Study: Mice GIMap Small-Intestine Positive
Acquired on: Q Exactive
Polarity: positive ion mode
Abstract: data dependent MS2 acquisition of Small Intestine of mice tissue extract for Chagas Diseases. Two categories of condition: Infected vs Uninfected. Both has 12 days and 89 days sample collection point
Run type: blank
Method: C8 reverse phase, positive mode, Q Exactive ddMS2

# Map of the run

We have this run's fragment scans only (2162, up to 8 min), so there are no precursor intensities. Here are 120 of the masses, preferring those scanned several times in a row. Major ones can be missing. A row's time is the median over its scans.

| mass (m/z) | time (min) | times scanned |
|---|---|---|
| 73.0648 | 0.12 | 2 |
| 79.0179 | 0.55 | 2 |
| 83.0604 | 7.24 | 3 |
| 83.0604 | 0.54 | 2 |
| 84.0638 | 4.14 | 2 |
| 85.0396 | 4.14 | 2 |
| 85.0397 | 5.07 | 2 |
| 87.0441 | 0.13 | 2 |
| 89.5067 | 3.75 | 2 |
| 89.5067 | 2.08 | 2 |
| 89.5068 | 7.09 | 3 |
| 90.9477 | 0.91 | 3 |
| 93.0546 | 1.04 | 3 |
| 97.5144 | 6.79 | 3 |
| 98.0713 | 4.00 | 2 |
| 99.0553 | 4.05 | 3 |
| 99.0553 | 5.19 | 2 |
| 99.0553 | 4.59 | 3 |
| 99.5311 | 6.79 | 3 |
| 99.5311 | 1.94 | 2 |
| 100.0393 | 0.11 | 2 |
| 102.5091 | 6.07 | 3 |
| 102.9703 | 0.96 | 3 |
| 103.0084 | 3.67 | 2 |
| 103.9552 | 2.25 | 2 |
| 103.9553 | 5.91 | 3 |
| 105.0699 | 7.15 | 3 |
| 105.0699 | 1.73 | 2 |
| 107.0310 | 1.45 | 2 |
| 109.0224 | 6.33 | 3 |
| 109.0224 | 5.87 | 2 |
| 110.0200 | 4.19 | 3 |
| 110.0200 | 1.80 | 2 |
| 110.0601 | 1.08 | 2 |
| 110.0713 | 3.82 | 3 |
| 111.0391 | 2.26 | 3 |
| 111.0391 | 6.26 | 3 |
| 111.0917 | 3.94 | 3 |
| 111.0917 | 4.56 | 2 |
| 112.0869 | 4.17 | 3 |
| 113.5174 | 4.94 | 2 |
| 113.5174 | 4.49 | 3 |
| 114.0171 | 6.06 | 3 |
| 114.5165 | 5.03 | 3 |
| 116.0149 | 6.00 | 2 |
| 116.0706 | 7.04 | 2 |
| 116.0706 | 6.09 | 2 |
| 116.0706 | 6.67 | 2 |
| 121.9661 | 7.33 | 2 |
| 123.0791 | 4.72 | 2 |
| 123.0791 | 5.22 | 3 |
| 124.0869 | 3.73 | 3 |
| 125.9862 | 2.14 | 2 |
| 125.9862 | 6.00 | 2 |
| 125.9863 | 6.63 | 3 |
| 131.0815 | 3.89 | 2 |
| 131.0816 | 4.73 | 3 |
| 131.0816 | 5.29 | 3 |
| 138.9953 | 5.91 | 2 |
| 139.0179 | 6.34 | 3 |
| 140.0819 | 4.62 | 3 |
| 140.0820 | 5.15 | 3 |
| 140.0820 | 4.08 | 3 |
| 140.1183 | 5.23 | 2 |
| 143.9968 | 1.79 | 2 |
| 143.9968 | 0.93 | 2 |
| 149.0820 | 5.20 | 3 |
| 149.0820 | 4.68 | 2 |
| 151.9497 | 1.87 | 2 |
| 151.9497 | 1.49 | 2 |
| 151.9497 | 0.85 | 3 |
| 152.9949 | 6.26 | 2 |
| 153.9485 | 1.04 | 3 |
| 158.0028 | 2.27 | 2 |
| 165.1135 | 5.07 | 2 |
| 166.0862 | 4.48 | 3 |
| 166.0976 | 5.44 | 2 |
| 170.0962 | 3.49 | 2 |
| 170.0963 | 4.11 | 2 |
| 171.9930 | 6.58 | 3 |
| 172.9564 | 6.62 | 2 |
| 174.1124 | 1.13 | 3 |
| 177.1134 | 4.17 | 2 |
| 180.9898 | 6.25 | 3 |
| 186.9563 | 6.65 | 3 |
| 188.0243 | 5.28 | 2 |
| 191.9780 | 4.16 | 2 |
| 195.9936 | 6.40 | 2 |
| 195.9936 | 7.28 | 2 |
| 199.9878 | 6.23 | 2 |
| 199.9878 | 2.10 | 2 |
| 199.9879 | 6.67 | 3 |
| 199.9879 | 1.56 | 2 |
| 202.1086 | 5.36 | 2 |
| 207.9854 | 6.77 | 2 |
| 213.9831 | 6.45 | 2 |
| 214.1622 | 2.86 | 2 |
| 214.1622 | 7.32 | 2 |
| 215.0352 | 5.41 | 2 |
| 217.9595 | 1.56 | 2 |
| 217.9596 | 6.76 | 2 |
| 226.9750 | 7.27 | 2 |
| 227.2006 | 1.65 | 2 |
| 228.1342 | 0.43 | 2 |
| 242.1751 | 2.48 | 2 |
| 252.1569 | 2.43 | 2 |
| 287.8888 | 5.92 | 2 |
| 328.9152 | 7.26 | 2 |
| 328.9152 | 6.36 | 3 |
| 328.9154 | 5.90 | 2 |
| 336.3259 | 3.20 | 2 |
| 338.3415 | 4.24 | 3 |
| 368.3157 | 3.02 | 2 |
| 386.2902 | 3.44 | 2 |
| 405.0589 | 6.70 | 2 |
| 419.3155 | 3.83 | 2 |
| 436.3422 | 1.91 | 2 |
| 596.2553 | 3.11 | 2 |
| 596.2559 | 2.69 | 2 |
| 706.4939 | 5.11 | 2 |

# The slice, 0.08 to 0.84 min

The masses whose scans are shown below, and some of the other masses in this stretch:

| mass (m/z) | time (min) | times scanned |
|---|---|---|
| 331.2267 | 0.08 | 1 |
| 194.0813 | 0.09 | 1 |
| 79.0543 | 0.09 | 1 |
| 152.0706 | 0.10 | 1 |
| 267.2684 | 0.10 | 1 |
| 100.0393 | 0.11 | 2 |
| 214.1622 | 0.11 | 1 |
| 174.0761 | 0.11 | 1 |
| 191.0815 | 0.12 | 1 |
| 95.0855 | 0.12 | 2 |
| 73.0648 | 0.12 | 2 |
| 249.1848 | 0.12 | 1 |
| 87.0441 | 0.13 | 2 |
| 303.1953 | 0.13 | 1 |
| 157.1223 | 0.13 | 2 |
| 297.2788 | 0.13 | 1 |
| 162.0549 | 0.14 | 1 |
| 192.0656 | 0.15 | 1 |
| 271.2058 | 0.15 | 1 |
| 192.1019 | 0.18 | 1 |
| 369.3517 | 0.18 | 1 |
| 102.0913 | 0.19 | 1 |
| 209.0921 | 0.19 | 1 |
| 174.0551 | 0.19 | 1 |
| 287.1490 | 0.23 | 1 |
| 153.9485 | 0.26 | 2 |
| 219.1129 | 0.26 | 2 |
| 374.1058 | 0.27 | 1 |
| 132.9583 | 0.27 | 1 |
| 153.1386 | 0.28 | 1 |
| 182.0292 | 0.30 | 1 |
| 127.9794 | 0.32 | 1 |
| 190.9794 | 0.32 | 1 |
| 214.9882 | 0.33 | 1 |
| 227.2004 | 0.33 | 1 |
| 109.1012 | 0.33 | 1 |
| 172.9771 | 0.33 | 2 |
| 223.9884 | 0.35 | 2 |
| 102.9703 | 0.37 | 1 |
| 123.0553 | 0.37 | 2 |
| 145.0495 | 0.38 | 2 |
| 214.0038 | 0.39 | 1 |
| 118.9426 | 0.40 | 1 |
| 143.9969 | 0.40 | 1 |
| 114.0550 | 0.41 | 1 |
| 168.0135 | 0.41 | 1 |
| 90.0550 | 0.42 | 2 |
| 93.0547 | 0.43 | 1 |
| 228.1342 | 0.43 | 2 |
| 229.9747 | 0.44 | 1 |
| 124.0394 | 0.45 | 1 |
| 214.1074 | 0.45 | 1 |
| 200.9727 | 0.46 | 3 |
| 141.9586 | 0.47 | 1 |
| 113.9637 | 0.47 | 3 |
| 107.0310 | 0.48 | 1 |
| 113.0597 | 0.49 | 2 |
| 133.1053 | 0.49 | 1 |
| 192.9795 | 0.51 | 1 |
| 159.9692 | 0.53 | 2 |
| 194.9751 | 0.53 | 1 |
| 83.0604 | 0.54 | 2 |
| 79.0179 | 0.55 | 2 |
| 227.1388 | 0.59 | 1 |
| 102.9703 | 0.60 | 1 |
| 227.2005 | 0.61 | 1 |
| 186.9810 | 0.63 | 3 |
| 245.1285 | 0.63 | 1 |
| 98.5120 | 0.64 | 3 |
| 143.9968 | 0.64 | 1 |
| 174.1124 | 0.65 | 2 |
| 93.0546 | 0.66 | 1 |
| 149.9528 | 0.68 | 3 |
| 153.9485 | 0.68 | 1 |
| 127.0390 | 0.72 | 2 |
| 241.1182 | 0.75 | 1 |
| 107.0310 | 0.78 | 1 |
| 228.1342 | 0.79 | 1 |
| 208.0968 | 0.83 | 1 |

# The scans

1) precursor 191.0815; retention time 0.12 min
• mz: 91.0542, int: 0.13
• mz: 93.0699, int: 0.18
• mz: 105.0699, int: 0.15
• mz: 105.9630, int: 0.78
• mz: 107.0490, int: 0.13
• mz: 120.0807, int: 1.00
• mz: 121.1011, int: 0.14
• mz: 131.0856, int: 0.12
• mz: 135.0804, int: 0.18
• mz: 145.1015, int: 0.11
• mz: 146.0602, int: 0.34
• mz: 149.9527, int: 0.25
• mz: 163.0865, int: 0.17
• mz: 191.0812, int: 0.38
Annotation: Ion C10H11N2O2+, likely [M+H]+ of C10H10N2O2; structure open.
Peak formulas, by exact mass: m/z 191.0812 precursor | m/z 163.0865 C9H11N2O+ loss of CO | m/z 146.0602 C9H8NO+ loss of CH3NO | m/z 135.0804 C9H11O+ loss of CN2O | m/z 120.0807 C8H10N+ loss of C2HNO2 | m/z 107.0490 C7H7O+ loss of C3H4N2O | m/z 105.0699 C8H9+ loss of C2H2N2O2 | m/z 93.0699 C7H9+ loss of C3H2N2O2 | m/z 91.0542 C7H7+

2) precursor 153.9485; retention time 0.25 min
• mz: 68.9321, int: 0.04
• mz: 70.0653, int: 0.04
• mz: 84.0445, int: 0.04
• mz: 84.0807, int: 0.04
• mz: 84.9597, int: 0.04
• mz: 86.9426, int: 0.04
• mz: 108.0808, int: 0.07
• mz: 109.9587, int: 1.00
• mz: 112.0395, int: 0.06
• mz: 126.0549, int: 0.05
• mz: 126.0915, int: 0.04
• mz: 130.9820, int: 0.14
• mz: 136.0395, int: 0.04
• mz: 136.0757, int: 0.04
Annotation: Mass differences fit CO2 to 109.9587.

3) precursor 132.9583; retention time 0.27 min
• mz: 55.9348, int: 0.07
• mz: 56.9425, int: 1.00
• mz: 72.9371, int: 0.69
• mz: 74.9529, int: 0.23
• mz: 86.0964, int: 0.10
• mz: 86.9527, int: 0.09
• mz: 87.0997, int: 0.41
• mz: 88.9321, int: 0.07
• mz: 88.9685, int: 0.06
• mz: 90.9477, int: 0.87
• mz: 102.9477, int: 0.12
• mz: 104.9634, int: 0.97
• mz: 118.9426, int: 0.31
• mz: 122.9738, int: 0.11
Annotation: Likely inorganic or metal-containing ion.

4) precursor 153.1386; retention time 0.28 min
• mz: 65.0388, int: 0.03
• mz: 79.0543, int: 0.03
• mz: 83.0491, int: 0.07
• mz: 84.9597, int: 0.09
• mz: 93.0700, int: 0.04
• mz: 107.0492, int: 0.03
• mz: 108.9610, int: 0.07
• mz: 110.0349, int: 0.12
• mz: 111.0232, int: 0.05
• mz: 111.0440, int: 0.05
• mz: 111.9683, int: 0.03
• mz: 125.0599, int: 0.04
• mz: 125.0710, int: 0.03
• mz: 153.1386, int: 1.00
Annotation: Tentative composition C9H17N2+.

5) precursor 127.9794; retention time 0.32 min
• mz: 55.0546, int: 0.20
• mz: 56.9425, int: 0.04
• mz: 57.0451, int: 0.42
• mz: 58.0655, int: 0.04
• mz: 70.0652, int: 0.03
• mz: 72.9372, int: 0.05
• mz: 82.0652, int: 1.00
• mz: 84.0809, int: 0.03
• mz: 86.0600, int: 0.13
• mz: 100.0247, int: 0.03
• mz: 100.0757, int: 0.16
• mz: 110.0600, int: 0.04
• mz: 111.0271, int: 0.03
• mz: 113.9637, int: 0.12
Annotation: No confident match or formula.

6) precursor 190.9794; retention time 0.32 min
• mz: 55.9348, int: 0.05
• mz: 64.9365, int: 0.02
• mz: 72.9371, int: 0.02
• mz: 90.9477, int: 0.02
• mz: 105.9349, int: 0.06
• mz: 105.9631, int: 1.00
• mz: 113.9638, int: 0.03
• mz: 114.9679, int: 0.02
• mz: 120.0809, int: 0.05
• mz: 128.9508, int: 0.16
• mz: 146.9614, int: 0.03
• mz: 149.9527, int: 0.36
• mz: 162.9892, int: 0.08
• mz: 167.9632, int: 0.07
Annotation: Likely inorganic or metal-containing ion.

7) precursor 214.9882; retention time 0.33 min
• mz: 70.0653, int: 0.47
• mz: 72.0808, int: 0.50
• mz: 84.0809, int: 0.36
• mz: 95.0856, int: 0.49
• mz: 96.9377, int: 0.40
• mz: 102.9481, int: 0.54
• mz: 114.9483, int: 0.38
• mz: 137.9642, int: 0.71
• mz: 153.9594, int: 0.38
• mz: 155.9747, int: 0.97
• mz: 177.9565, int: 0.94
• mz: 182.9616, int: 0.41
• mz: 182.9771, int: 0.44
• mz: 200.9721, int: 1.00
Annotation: Likely inorganic or metal-containing ion.

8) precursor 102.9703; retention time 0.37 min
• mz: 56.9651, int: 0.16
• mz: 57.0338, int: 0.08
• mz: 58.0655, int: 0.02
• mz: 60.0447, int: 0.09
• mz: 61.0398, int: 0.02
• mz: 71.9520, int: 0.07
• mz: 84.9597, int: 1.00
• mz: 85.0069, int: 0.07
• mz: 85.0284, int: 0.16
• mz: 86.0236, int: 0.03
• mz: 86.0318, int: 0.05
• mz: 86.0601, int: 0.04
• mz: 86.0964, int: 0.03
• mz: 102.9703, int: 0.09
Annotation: Likely inorganic or metal-containing ion. This scan alone may not settle the call.

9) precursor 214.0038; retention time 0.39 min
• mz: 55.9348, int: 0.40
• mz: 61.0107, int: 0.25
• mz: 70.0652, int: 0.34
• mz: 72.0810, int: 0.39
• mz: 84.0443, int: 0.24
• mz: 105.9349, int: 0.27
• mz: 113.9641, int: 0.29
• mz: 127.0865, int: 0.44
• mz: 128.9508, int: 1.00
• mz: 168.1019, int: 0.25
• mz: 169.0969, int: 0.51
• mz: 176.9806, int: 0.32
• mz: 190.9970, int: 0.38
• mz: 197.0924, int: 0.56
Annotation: Likely iron adduct ion: FeC6H10N2O3+.

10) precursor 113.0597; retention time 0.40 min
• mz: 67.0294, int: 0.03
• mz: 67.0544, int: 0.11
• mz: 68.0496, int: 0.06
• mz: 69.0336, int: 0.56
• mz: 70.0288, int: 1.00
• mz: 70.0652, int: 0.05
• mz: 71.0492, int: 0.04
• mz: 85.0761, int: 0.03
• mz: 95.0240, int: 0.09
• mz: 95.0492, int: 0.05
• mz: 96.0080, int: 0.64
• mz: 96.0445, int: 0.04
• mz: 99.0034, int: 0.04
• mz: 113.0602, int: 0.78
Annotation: Ion C6H9O2+, likely [M+H]+ of C6H8O2; structure open.

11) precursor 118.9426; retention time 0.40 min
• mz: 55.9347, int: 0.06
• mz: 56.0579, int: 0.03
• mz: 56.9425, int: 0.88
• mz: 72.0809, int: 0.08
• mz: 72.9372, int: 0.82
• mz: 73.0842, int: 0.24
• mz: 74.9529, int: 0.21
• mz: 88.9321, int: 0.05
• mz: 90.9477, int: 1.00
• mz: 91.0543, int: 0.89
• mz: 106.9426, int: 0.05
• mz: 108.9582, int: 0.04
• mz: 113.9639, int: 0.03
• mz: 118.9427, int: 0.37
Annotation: Likely inorganic or metal-containing ion.

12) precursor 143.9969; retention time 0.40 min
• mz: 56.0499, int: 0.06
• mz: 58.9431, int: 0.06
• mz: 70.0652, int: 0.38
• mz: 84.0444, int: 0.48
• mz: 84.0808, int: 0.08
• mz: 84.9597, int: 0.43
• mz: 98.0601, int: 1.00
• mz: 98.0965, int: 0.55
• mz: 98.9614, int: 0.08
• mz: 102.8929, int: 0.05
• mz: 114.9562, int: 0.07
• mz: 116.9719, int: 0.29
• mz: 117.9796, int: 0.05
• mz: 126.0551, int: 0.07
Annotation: No annotation.

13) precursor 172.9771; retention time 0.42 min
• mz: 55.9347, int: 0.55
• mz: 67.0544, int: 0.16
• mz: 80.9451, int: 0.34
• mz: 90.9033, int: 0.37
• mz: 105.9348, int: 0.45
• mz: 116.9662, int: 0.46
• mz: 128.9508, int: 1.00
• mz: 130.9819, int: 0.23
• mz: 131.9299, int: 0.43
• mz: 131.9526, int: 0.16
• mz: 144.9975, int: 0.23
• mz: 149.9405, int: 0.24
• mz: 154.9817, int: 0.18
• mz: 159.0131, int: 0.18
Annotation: Likely inorganic or metal-containing ion.

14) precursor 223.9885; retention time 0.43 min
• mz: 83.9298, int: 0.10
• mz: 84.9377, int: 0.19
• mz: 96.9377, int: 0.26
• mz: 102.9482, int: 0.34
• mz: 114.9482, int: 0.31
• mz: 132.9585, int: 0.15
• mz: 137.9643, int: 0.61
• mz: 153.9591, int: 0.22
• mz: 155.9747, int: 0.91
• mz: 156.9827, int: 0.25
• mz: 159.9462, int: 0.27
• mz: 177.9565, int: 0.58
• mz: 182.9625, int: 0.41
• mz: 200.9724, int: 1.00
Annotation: Likely inorganic or metal-containing ion.

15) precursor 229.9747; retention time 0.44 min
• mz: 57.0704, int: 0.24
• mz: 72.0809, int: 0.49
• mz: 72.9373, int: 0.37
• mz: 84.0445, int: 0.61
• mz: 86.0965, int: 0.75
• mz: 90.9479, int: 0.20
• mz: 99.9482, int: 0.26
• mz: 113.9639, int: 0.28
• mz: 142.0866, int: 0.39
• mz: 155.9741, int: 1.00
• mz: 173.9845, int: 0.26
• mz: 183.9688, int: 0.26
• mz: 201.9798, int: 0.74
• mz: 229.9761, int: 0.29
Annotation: Likely iron adduct ion: FeC6H8NO5+.

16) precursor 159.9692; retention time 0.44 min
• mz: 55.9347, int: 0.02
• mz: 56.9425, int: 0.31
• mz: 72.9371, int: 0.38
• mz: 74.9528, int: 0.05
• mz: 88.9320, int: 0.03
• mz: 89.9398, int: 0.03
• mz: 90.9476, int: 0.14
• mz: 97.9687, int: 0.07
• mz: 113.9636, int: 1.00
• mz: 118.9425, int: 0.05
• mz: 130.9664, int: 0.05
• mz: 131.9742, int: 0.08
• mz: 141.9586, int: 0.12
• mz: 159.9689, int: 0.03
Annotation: Likely inorganic or metal-containing ion.

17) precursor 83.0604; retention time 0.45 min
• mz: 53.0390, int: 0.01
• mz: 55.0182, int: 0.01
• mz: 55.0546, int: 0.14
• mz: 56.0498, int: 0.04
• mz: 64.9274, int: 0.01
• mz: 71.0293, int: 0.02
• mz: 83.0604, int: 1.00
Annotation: Ion C4H7N2+, likely [M+H]+ of C4H6N2; structure open.

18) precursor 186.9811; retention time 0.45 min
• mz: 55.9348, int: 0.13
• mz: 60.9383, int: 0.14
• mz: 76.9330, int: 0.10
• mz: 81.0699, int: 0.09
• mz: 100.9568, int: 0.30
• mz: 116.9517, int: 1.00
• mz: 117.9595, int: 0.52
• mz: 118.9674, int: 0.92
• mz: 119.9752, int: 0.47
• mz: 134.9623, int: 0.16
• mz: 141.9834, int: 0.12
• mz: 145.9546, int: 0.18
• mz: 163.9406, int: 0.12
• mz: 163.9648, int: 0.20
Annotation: Likely inorganic or metal-containing ion.

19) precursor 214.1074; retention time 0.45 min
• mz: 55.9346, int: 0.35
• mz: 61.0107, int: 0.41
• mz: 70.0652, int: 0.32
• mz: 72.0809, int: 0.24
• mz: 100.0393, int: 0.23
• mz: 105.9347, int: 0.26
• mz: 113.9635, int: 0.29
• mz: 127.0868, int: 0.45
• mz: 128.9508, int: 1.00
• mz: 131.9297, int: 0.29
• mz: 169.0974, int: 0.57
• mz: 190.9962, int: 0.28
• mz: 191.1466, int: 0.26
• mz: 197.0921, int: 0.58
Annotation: Tentative composition C10H16NO4+. The call may need more than this one scan. Much of the strong signal is not assigned to this ion.

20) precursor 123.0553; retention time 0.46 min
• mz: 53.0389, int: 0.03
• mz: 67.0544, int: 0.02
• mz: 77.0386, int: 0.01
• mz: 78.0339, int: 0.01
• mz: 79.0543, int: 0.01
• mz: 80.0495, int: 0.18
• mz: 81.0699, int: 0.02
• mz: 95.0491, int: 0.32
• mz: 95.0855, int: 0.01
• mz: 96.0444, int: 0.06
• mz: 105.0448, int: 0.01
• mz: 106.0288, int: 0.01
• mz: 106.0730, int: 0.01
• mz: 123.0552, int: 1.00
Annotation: The ion is C6H7N2O+.

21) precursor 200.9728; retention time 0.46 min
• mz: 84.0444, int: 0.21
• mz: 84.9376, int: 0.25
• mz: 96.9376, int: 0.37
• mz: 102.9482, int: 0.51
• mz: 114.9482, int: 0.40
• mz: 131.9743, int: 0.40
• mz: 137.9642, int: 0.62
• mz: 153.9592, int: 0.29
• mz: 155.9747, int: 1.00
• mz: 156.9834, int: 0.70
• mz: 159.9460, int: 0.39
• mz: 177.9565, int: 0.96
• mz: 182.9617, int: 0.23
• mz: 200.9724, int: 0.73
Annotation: Likely inorganic or metal-containing ion.

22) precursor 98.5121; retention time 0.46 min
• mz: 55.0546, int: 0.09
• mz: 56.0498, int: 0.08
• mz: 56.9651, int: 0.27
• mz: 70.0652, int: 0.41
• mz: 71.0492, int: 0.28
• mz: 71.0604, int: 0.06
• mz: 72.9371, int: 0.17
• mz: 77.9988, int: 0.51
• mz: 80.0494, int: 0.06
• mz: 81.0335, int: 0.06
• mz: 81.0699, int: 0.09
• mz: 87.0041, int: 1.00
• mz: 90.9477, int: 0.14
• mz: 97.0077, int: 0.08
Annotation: No confident match or formula.

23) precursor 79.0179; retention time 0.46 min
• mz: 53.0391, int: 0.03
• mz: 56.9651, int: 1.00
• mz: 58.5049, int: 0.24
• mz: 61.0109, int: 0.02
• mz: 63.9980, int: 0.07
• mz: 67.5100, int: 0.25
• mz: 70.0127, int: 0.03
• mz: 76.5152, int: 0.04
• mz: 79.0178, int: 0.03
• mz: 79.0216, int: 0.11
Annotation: The ion is C5H3O+. This ion alone may not settle the call. Much of the strong signal is not assigned to this ion.

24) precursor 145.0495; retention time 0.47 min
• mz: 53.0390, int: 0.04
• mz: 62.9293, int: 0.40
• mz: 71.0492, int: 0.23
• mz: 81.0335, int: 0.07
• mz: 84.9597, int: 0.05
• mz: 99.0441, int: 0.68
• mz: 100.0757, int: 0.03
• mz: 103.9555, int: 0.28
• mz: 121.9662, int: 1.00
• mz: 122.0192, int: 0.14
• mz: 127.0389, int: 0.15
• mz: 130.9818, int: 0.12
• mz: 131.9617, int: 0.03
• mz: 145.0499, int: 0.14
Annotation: The ion is C6H9O4+. Much of the strong signal is not assigned to this ion.

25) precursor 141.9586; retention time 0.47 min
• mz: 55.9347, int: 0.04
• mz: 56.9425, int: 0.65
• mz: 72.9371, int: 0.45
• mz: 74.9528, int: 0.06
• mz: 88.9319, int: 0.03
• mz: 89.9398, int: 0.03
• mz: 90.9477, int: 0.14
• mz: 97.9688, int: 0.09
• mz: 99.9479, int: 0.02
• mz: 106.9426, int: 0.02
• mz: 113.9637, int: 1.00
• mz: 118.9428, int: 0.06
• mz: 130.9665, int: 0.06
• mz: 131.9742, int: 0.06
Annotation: Likely inorganic or metal-containing ion.

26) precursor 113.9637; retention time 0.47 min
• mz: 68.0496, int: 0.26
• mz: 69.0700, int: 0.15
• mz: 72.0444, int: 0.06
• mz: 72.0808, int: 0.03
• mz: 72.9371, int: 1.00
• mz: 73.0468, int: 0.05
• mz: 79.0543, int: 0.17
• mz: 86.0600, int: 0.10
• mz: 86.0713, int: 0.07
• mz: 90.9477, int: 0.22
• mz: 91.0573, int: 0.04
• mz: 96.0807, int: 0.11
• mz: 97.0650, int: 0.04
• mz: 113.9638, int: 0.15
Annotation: Likely iron adduct ion: FeC2H4NO+.

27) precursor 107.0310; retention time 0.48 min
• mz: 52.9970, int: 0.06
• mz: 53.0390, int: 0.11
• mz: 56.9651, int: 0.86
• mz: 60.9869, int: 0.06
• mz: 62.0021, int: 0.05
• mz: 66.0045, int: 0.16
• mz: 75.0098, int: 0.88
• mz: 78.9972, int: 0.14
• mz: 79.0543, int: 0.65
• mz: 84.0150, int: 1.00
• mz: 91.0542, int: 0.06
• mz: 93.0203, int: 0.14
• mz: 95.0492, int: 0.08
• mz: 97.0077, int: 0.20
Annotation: No confident match or formula.

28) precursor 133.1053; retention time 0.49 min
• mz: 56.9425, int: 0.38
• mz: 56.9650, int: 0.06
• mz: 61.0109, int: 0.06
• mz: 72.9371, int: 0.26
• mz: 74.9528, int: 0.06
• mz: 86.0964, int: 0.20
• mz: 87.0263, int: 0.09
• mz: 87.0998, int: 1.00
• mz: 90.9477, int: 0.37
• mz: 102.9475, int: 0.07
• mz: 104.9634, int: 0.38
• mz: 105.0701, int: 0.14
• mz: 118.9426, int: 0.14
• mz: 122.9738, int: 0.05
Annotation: The ion is C6H14NO2+. What was isolated is the M+1 isotope of that ion.

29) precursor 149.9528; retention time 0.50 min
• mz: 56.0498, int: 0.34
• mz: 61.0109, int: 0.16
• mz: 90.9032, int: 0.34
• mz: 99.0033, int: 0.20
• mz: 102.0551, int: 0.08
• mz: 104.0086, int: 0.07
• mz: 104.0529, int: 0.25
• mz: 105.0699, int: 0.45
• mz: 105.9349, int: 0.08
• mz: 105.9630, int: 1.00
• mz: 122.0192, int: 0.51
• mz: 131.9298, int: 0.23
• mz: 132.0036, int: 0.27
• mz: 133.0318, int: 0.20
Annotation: Mass differences fit CO2 to 105.9630.

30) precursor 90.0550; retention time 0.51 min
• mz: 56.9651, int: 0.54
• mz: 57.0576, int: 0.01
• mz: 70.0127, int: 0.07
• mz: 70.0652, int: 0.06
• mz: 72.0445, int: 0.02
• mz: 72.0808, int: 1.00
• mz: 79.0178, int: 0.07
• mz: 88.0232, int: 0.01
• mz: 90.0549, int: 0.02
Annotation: The ion is C3H8NO2+. Much of the strong signal is not assigned to this ion.

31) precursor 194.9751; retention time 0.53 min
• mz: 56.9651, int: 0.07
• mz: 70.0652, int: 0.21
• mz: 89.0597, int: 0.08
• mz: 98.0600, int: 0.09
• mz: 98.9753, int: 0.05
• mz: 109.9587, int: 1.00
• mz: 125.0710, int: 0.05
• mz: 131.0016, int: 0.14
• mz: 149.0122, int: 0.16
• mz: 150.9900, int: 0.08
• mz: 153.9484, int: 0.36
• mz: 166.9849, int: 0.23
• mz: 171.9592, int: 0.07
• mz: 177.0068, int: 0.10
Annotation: Unknown.

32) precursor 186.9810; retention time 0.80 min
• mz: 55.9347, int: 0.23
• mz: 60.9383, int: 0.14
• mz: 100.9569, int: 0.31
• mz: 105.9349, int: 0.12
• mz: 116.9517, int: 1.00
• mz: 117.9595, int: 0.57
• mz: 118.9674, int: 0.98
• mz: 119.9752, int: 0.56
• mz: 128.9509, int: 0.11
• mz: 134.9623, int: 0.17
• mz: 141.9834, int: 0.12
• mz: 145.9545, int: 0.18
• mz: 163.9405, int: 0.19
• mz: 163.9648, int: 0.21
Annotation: Likely inorganic or metal-containing ion.

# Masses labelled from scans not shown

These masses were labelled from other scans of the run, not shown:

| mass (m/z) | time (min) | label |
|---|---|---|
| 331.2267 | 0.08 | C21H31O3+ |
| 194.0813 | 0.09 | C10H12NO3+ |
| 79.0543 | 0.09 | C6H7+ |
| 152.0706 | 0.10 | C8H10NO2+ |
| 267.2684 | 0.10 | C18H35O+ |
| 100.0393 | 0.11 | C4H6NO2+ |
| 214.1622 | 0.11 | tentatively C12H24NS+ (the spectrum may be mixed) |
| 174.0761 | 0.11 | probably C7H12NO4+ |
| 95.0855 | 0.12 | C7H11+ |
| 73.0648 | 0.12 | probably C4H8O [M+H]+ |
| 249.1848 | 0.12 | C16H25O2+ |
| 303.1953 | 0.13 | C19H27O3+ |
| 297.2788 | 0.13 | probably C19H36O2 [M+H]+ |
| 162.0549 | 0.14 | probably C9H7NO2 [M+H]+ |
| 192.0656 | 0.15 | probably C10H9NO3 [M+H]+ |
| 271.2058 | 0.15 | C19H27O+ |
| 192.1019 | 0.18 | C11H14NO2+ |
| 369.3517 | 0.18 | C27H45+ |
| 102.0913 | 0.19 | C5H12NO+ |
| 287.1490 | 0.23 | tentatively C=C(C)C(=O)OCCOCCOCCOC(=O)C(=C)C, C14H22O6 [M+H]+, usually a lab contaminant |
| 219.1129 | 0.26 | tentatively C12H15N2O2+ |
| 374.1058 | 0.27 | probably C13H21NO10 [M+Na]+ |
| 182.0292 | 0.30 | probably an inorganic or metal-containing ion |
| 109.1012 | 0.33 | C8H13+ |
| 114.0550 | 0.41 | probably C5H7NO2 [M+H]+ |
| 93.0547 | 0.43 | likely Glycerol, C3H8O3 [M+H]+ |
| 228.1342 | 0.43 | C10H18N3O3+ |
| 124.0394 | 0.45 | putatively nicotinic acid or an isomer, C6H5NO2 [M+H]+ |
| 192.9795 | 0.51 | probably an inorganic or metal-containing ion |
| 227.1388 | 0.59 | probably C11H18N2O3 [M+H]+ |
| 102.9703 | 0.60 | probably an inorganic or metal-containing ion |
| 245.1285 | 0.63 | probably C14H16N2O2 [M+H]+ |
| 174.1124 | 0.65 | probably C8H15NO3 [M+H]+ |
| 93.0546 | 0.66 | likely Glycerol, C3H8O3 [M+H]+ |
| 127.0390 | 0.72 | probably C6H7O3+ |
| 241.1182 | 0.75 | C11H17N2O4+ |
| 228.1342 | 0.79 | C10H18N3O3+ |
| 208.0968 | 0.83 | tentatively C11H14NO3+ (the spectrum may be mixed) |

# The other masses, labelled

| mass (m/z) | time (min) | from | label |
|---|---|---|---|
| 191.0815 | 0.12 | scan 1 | probably C10H10N2O2 [M+H]+ |
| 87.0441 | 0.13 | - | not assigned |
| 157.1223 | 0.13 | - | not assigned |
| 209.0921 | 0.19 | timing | probably [M+NH4]+ of the molecule that gives 192.0656 (C10H9NO3) |
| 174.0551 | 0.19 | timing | probably [M+H-H2O]+ of the molecule that gives 192.0656 (C10H9NO3) |
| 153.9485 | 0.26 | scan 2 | not assigned |
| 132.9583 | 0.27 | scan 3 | probably an inorganic or metal-containing ion |
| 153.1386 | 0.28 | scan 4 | tentatively C9H17N2+ |
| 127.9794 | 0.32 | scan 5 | not assigned |
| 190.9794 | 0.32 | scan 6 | probably an inorganic or metal-containing ion |
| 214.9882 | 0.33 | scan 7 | probably an inorganic or metal-containing ion |
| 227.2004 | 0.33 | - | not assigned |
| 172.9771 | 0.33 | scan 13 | probably an inorganic or metal-containing ion |
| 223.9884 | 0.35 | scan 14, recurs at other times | probably an inorganic or metal-containing ion (perhaps background, or a peak's tail) |
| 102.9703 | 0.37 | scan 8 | probably an inorganic or metal-containing ion |
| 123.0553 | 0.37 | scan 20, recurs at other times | probably C6H7N2O+ (perhaps background, or a peak's tail) |
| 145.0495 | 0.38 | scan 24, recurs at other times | probably C6H9O4+ (the spectrum may be mixed) (perhaps background, or a peak's tail) |
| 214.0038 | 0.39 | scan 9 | probably an iron adduct ion |
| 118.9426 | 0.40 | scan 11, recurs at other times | probably an inorganic or metal-containing ion (perhaps background, or a peak's tail) |
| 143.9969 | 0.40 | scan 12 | not assigned |
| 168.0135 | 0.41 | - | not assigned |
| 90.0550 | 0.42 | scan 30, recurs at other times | probably C3H8NO2+ (the spectrum may be mixed) (perhaps background, or a peak's tail) |
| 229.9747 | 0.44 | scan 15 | probably an iron adduct ion |
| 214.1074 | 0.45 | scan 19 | tentatively C10H16NO4+ (the spectrum may be mixed) |
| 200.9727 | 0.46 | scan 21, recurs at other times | probably an inorganic or metal-containing ion (perhaps background, or a peak's tail) |
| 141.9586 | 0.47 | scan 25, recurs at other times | probably an inorganic or metal-containing ion (perhaps background, or a peak's tail) |
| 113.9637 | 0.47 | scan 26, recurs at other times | probably an iron adduct ion (perhaps background, or a peak's tail) |
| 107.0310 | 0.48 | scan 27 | not assigned |
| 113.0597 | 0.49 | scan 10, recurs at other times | probably C6H8O2 [M+H]+ (perhaps background, or a peak's tail) |
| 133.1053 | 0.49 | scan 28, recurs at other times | perhaps an isotope peak of C6H14NO2+ (perhaps background, or a peak's tail) |
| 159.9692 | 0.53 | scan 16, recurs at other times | probably an inorganic or metal-containing ion (perhaps background, or a peak's tail) |
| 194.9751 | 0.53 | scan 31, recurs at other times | not assigned (perhaps background, or a peak's tail) |
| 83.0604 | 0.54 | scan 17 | probably C4H6N2 [M+H]+ |
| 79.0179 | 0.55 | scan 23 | probably C5H3O+ (the spectrum may be mixed) |
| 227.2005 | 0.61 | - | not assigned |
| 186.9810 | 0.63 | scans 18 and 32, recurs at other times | probably an inorganic or metal-containing ion (perhaps background, or a peak's tail) |
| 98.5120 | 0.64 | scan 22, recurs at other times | not assigned (perhaps background, or a peak's tail) |
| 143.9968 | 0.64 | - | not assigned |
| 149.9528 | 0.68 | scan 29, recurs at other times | not assigned (perhaps background, or a peak's tail) |
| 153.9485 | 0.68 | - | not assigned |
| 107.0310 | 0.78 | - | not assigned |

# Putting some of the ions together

- At 0.15 min, 3 masses probably come from one molecule, C10H9NO3: 192.0656 [M+H]+, 209.0921 [M+NH4]+ and 174.0551 [M+H-H2O]+.